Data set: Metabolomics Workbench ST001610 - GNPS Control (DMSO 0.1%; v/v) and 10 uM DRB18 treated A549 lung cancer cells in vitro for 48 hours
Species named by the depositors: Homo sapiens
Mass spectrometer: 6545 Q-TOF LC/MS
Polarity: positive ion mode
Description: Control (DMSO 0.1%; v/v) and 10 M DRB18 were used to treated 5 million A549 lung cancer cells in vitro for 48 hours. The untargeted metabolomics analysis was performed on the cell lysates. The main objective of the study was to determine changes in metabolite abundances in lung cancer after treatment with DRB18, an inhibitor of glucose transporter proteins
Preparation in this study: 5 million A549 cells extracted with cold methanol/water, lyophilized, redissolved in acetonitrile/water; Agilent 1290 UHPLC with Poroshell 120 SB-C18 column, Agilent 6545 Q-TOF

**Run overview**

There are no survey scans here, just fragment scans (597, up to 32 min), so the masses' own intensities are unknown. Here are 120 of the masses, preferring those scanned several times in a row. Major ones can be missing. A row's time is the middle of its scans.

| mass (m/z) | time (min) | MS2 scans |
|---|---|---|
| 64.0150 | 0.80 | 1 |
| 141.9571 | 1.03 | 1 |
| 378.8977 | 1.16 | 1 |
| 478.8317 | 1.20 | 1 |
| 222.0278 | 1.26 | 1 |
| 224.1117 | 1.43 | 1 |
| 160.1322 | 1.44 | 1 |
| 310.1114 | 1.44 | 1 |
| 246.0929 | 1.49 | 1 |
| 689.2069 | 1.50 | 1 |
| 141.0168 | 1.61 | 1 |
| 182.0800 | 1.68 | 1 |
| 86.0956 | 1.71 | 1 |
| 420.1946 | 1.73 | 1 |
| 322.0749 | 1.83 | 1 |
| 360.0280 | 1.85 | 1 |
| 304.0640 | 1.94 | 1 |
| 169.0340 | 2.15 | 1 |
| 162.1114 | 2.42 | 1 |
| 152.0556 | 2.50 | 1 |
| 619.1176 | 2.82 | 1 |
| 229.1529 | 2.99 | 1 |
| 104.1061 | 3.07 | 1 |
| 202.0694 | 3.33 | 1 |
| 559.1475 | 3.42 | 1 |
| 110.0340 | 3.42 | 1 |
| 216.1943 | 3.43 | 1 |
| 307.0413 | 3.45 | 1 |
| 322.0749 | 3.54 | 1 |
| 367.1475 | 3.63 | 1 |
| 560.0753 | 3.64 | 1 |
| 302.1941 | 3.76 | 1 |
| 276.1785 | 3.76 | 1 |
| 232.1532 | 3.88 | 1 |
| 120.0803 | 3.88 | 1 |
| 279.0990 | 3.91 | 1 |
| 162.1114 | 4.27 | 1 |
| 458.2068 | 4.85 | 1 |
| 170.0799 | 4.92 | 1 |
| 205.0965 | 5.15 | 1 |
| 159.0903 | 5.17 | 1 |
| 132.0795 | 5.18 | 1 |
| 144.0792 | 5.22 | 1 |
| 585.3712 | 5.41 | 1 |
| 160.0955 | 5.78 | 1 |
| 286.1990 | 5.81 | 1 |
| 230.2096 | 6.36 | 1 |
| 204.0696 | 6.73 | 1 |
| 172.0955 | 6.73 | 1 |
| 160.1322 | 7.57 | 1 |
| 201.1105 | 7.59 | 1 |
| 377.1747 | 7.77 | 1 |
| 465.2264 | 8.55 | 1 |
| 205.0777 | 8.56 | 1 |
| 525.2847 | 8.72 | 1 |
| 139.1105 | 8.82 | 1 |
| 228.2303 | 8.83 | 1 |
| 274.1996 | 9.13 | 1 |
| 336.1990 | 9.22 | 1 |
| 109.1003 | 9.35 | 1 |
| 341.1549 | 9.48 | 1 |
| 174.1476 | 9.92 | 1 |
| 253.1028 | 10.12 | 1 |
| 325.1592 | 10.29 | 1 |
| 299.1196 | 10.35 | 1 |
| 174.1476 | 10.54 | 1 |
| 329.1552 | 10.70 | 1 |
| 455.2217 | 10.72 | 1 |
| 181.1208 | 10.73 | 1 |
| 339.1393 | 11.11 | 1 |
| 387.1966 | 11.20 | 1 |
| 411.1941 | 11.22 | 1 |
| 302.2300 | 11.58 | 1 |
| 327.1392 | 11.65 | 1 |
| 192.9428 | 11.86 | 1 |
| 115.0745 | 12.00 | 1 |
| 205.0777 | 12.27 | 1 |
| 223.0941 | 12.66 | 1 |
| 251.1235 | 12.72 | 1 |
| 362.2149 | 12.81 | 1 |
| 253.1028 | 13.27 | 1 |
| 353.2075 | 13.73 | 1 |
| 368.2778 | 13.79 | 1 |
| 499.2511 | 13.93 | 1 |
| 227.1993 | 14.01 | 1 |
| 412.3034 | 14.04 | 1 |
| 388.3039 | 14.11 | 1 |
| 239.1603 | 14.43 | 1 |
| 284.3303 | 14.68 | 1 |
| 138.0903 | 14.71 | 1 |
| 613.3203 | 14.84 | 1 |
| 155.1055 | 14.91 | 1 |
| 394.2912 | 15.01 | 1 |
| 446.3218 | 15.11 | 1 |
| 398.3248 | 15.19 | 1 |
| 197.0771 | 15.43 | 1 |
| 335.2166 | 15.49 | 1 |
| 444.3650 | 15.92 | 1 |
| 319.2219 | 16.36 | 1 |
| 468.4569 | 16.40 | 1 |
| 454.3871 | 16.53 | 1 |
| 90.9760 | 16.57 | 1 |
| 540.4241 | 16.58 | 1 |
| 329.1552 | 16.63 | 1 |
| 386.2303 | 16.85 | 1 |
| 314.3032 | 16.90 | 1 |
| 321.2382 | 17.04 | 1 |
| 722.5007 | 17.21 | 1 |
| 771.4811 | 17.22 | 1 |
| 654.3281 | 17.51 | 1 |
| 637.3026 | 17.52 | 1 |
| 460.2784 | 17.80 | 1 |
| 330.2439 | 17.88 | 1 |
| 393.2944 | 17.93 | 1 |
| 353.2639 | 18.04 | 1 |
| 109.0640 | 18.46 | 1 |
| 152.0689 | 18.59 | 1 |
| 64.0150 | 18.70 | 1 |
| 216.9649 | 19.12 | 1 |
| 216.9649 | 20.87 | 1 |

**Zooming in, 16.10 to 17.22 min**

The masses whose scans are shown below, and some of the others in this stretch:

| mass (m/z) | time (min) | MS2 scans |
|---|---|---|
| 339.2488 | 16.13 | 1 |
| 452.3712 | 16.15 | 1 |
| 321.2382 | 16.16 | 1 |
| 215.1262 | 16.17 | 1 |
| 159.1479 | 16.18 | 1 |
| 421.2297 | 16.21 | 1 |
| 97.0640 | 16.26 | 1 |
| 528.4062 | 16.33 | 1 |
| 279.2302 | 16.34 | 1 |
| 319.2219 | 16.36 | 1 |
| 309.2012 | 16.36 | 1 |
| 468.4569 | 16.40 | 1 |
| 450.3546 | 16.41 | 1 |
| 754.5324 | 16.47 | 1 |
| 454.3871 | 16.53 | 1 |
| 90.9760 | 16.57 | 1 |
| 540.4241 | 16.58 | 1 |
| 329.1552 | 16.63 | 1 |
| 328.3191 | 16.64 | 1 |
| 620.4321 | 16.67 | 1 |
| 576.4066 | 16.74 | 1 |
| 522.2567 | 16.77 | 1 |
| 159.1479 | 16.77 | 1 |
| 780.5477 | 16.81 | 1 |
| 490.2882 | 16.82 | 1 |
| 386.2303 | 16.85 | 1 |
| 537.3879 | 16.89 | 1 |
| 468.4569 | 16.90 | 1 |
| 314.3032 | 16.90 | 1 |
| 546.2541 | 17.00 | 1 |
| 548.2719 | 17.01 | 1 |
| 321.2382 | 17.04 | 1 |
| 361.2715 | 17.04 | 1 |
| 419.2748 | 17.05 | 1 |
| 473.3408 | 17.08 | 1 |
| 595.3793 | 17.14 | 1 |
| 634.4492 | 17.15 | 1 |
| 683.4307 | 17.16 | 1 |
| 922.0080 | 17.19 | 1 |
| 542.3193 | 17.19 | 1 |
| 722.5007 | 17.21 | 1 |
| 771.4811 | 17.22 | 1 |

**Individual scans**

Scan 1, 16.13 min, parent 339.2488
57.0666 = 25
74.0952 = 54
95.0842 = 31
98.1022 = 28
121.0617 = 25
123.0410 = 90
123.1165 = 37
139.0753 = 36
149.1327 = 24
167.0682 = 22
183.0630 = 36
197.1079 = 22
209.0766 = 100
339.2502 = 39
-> Fragments with one fitting formula: 149.1327 C11H17+, 123.1165 C9H15+, 74.0952 C4H12N+. Formula: undetermined. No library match.

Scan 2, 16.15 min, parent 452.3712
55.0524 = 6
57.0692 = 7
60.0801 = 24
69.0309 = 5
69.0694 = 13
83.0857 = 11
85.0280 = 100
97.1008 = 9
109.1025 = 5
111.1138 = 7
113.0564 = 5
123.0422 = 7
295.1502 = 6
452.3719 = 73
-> Composition C27H50NO4+; not identified further. Estimated probability 0.99. Class: Fatty Acyls.
Annotated peaks: 57.0692: C4H9+; 60.0801: C3H10N+; 69.0694: C5H9+; 83.0857: C6H11+; 85.0280: C4H5O2+; 97.1008: C7H13+; 452.3719: C27H50NO4+ precursor

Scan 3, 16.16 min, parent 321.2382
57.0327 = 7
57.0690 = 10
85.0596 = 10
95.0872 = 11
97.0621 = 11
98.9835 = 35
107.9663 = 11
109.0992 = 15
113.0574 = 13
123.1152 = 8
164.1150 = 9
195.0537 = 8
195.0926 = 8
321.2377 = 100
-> Fragments with one fitting formula: 57.0690 C4H9+, 57.0327 C3H5O+. Formula: undetermined. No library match.

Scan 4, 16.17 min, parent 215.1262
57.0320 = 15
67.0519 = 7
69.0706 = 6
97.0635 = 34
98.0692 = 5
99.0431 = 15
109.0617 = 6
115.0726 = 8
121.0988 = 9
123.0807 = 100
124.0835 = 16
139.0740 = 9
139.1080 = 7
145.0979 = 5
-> Ion formula probably C11H19O4+. This spectrum alone may not be enough to confirm it. Estimated probability 0.84.
Annotated peaks: 69.0706: C5H9+; 97.0635: C6H9O+; 99.0431: C5H7O2+; 123.0807: C8H11O+ (loss of C3H8O3); 139.0740: C8H11O2+ (loss of C3H8O2)

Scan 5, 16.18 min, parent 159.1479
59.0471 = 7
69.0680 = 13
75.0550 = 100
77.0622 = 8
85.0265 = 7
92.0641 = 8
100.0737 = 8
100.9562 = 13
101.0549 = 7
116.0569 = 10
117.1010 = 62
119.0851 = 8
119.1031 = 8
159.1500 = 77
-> Ion C8H19N2O+, likely [M+H]+ of C8H18N2O; structure open. Estimated probability 0.83.
Annotated peaks: 75.0550: C2H7N2O+ (loss of C6H12); 117.1010: C5H13N2O+ (loss of C3H6); 159.1500: C8H19N2O+ precursor
Possible structures for C8H18N2O [M+H]+ (probability): N-[methyl(propyl)amino]-N-propylformamide, CCCN(C)N(C=O)CCC: 0.09; N,N'-di(propan-2-yl)acetohydrazide, CC(=O)N(NC(C)C)C(C)C: 0.04; methyl N,N'-di(propan-2-yl)carbamimidate, COC(=NC(C)C)NC(C)C: 0.04; something else: 0.83

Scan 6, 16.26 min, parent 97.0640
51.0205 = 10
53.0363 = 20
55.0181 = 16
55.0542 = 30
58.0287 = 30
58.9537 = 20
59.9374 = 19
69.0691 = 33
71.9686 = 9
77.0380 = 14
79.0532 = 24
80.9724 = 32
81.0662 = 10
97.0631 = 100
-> Composition C6H9O+; not identified further.

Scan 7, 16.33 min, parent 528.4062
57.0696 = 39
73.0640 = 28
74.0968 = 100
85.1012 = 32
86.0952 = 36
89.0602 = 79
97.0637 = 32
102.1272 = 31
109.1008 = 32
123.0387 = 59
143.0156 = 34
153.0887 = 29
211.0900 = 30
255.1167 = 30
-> Fragments with one fitting formula: 109.1008 C8H13+, 102.1272 C6H16N+, 89.0602 C4H9O2+, 86.0952 C5H12N+, 85.1012 C6H13+, 74.0968 C4H12N+, 57.0696 C4H9+. Commonly read as 89.0602 (polyethylene glycol unit), 86.0952 (leucine or isoleucine immonium), though other structures fit. Formula: undetermined. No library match.

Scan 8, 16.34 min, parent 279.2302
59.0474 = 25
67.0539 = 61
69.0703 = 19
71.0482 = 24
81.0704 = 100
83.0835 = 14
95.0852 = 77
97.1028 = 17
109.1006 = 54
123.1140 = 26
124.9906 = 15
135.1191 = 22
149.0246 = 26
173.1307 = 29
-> Composition C18H31O2+; not identified further. Estimated probability 1.00.
Annotated peaks: 67.0539: C5H7+; 69.0703: C5H9+; 71.0482: C4H7O+; 81.0704: C6H9+; 95.0852: C7H11+; 109.1006: C8H13+

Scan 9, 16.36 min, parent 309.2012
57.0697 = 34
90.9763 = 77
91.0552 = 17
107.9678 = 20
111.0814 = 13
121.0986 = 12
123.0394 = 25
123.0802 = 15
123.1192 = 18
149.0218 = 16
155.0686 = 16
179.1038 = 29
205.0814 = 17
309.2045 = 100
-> Fragments with one fitting formula: 57.0697 C4H9+. Formula: undetermined. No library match.

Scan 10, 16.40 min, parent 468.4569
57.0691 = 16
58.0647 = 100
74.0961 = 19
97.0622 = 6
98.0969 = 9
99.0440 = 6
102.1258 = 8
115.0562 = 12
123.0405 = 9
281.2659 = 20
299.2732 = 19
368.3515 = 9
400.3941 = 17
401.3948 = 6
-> Losses from the precursor: C5H8 to 400.3941. Ranked ion formulas (unconfirmed): C33H58N+ 0.51. If right, neutral C33H57N, [M+H]+. Assuming C33H58N+: fragments: 400.3941 C28H50N+, 299.2732 C22H35+, 98.0969 C6H12N+, 74.0961 C4H12N+, 58.0647 C3H8N+, 57.0691 C4H9+. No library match.

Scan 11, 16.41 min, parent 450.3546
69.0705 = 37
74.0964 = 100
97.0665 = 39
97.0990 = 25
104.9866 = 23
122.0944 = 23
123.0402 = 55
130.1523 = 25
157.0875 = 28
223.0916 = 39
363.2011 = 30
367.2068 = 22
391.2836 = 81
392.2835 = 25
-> Ion formula probably C27H48NO4+. Some main peaks are unassigned, so the spectrum may be mixed.

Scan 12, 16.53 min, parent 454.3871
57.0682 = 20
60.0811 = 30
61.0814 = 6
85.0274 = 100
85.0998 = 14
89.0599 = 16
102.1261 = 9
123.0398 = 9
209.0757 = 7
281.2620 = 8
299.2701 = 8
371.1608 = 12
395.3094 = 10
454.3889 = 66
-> Ion formula probably C27H52NO4+. Estimated probability 0.75.
Annotated peaks: 60.0811: C3H10N+; 85.0274: C4H5O2+; 85.0998: C6H13+; 454.3889: C27H52NO4+ precursor

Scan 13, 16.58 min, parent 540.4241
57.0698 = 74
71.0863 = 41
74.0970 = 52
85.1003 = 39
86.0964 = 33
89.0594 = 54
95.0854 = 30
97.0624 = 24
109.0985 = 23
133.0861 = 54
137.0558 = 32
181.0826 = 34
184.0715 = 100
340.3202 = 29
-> Fragments with one fitting formula: 133.0861 C6H13O3+, 95.0854 C7H11+, 89.0594 C4H9O2+, 86.0964 C5H12N+, 85.1003 C6H13+, 74.0970 C4H12N+, 71.0863 C5H11+, 57.0698 C4H9+. Commonly read as 133.0861 (polyethylene glycol unit), 89.0594 (polyethylene glycol unit), though other structures fit. Formula: undetermined. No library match.

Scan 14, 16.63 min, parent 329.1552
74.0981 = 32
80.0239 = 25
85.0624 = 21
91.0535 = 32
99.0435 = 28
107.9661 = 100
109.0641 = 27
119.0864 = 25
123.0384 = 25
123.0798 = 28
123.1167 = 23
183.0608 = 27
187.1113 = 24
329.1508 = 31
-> Fragments with one fitting formula: 123.1167 C9H15+, 91.0535 C7H7+. Commonly read as 91.0535 (benzyl or tropylium), though other structures fit. Formula: undetermined. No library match.

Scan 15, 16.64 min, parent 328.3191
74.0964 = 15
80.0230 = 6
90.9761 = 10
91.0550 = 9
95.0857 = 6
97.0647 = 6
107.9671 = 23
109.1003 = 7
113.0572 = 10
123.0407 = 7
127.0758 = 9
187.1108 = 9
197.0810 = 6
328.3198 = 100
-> Ion formula probably C20H42NO2+.

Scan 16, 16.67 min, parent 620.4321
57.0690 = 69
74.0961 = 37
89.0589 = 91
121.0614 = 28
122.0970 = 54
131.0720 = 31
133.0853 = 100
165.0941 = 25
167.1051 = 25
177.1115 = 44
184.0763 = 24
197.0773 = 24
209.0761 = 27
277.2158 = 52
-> Ion formula probably C32H62NO10+. Estimated probability 0.82. Class: Phenol ethers.
Annotated peaks: 57.0690: C4H9+; 89.0589: C4H9O2+; 133.0853: C6H13O3+; 167.1051: C10H15O2+; 177.1115: C8H17O4+; 184.0763: C12H10NO+; 277.2158: C18H29O2+

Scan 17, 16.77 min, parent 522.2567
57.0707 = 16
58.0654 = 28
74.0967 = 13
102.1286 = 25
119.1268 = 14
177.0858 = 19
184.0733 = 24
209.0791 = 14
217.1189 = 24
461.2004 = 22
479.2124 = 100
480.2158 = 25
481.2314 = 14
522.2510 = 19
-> Fragments with one fitting formula: 74.0967 C4H12N+, 58.0654 C3H8N+, 57.0707 C4H9+. Formula: undetermined. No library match.

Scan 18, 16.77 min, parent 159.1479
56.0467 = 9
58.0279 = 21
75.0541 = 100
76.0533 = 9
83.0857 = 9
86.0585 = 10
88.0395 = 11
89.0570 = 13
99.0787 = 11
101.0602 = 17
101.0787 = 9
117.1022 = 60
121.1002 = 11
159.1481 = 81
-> Ion C8H19N2O+, likely [M+H]+ of C8H18N2O; structure open. Estimated probability 0.90.
Annotated peaks: 58.0279: C2H4NO+; 75.0541: C2H7N2O+ (loss of C6H12); 83.0857: C6H11+ (loss of C2H8N2O); 117.1022: C5H13N2O+ (loss of C3H6); 159.1481: C8H19N2O+ precursor

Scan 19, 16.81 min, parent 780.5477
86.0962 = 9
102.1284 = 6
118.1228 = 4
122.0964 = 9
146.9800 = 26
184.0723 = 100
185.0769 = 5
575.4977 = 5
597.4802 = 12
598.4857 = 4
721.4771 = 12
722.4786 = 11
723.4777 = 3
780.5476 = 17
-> Ion formula probably C42H80NNaO8P+. Estimated probability 0.62. Class: Glycerophospholipids.
Annotated peaks: 86.0962: C5H12N+; 102.1284: C6H16N+; 118.1228: C6H16NO+; 122.0964: C8H12N+; 721.4771: C39H71NaO8P+ (loss of C3H9N); 722.4786: C39H72NaO8P+•; 780.5476: C42H80NNaO8P+ precursor

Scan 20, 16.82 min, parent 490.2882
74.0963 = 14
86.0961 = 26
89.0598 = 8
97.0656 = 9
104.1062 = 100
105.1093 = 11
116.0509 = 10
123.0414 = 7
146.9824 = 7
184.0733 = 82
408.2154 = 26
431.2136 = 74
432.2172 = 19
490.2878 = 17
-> Tentative: LPC 14:0 (C22H46NO7P, [M+Na]+).
Annotated peaks: 86.0961: C5H12N+; 104.1062: C5H14NO+; 431.2136: C19H37NaO7P+ (loss of C3H9N); 490.2878: C22H46NNaO7P+ precursor

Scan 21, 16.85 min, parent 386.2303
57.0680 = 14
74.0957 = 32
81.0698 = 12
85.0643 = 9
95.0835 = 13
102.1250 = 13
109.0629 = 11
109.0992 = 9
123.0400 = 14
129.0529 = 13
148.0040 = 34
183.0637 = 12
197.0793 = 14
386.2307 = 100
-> Fragments with one fitting formula: 81.0698 C6H9+, 74.0957 C4H12N+. Formula: undetermined. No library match.

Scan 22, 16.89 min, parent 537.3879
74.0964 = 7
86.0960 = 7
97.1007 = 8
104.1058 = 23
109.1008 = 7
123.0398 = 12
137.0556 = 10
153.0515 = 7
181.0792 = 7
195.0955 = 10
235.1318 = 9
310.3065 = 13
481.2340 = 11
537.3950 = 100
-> Fragments with one fitting formula: 109.1008 C8H13+, 104.1058 C5H14NO+, 97.1007 C7H13+, 86.0960 C5H12N+, 74.0964 C4H12N+. Commonly read as 104.1058 (choline), 86.0960 (leucine or isoleucine immonium), though other structures fit. Formula: undetermined. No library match.

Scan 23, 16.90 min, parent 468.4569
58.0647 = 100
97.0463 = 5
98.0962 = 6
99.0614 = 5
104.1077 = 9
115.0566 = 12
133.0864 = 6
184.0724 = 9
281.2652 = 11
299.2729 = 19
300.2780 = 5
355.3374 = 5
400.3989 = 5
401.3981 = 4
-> Fragments with one fitting formula: 133.0864 C6H13O3+, 104.1077 C5H14NO+, 98.0962 C6H12N+, 58.0647 C3H8N+. Ranked ion formulas (unconfirmed): C33H58N+ 0.23. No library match.

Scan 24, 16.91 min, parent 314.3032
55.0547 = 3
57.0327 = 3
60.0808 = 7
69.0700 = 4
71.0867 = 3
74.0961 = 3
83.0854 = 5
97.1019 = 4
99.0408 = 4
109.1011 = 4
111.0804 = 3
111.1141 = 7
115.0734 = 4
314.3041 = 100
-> Ion formula probably C19H40NO2+.

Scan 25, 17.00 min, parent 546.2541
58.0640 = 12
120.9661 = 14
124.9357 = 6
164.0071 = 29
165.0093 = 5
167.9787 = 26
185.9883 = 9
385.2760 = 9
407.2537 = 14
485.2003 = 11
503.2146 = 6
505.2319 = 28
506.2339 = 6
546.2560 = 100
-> Fragments with one fitting formula: 58.0640 C3H8N+. Formula: undetermined. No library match.

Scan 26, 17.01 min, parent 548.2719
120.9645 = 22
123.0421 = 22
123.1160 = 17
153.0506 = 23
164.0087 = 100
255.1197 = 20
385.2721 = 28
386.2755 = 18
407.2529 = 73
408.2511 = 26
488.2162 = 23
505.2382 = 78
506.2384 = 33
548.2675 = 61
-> Losses from the precursor: C2H8NO4P to 407.2529. Fragments with one fitting formula: 123.1160 C9H15+. Formula: undetermined. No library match.

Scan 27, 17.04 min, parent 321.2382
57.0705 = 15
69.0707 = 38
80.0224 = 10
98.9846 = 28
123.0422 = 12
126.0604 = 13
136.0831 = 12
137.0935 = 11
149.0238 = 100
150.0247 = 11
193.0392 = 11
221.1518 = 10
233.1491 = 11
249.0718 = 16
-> Ion formula probably C18H34NaO3+.

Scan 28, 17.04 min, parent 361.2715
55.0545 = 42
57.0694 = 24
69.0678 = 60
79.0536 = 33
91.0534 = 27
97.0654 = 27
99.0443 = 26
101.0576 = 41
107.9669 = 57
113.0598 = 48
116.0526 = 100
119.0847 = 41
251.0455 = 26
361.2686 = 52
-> Fragments with one fitting formula: 119.0847 C9H11+, 113.0598 C6H9O2+, 99.0443 C5H7O2+, 97.0654 C6H9O+, 91.0534 C7H7+, 79.0536 C6H7+, 57.0694 C4H9+, 55.0545 C4H7+. Commonly read as 91.0534 (benzyl or tropylium), though other structures fit. Formula: undetermined. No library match.

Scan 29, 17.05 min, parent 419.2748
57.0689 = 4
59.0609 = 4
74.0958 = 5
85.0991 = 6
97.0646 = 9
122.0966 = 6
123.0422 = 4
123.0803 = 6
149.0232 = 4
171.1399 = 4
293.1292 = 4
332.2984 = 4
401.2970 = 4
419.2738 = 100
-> Ion formula probably C23H40NaO5+.

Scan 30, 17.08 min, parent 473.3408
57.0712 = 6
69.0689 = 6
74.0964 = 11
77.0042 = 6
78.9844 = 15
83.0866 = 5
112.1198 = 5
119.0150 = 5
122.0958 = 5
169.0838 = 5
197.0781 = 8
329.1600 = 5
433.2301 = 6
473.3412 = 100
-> Fragments with one fitting formula: 122.0958 C8H12N+, 74.0964 C4H12N+, 69.0689 C5H9+. Formula: undetermined. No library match.

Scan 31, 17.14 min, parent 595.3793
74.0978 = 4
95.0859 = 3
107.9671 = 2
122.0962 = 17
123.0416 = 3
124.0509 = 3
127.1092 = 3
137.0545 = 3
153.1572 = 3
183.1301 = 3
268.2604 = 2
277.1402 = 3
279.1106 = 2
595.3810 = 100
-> Fragments with one fitting formula: 122.0962 C8H12N+, 95.0859 C7H11+. Formula: undetermined. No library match.

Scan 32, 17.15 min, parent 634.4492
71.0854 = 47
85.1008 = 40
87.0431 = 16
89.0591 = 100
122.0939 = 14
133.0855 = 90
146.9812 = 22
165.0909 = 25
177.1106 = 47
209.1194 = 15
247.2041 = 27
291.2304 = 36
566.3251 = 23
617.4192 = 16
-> Tentative: Nonoxynol-9 (C33H60O10, [M+NH4]+), CCCCCCCCCc1ccc(OCCOCCOCCOCCOCCOCCOCCOCCOCCO)cc1, or a close isomer.
Annotated peaks: 71.0854: C5H11+; 85.1008: C6H13+; 87.0431: C4H7O2+; 89.0591: C4H9O2+; 133.0855: C6H13O3+; 165.0909: C10H13O2+; 177.1106: C8H17O4+; 209.1194: C15H15N+•; 247.2041: C17H27O+; 291.2304: C19H31O2+

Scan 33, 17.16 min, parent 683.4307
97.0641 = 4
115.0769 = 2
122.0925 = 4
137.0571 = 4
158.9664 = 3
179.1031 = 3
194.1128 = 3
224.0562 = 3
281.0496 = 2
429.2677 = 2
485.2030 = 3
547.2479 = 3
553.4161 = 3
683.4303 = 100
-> Ion formula probably C35H64NaO11+. Another ion of the same compound would help confirm this.

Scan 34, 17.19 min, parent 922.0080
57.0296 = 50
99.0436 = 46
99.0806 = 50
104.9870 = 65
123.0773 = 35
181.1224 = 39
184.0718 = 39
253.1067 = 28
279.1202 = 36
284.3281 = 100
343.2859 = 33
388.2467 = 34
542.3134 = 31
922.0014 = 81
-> Fragments with one fitting formula: 99.0806 C6H11O+. Formula: undetermined. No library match.

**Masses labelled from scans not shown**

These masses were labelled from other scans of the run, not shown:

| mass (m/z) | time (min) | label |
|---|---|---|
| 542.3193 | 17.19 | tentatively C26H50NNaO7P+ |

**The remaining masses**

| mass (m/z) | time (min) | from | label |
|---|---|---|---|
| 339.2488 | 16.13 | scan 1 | unknown |
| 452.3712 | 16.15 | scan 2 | C27H50NO4+ |
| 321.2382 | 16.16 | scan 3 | unknown |
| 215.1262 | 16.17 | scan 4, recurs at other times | tentatively C11H19O4+ (perhaps background, or a peak's tail) |
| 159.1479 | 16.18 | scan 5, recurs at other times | probably C8H18N2O [M+H]+ (perhaps background, or a peak's tail) |
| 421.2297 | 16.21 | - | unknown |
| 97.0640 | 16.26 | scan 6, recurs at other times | probably C6H9O+ (perhaps background, or a peak's tail) |
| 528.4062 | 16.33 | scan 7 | unknown |
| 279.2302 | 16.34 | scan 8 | C18H31O2+ |
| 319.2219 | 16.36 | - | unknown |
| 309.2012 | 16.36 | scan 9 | unknown |
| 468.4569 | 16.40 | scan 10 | unknown |
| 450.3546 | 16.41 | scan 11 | tentatively C27H48NO4+ (the spectrum may be mixed) |
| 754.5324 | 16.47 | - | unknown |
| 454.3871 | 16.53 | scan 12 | tentatively C27H52NO4+ |
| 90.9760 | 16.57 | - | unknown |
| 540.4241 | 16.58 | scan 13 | unknown |
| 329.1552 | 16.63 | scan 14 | unknown |
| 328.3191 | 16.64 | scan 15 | tentatively C20H42NO2+ |
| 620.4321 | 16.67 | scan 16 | tentatively C32H62NO10+ |
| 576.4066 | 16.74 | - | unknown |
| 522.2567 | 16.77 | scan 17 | unknown |
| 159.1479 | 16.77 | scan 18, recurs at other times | probably C8H18N2O [M+H]+ (perhaps background, or a peak's tail) |
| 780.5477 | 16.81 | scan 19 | tentatively C42H80NNaO8P+ |
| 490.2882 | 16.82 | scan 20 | tentatively LPC 14:0 or an isomer, C22H46NO7P [M+Na]+ |
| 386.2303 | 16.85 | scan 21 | unknown |
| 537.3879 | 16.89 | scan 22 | unknown |
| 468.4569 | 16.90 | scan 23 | unknown |
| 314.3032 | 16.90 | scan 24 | tentatively C19H40NO2+ |
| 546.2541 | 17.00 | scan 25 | unknown |
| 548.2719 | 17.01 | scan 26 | unknown |
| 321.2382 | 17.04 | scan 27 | tentatively C18H34NaO3+ |
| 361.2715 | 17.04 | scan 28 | unknown |
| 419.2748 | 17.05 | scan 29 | tentatively C23H40NaO5+ |
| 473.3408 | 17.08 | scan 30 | unknown |
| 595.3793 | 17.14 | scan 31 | unknown |
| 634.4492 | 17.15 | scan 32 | tentatively Nonoxynol-9 or an isomer, C33H60O10 [M+NH4]+, usually a lab contaminant |
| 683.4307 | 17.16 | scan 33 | tentatively C35H64NaO11+ |
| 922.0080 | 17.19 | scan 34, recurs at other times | unknown (perhaps background, or a peak's tail) |
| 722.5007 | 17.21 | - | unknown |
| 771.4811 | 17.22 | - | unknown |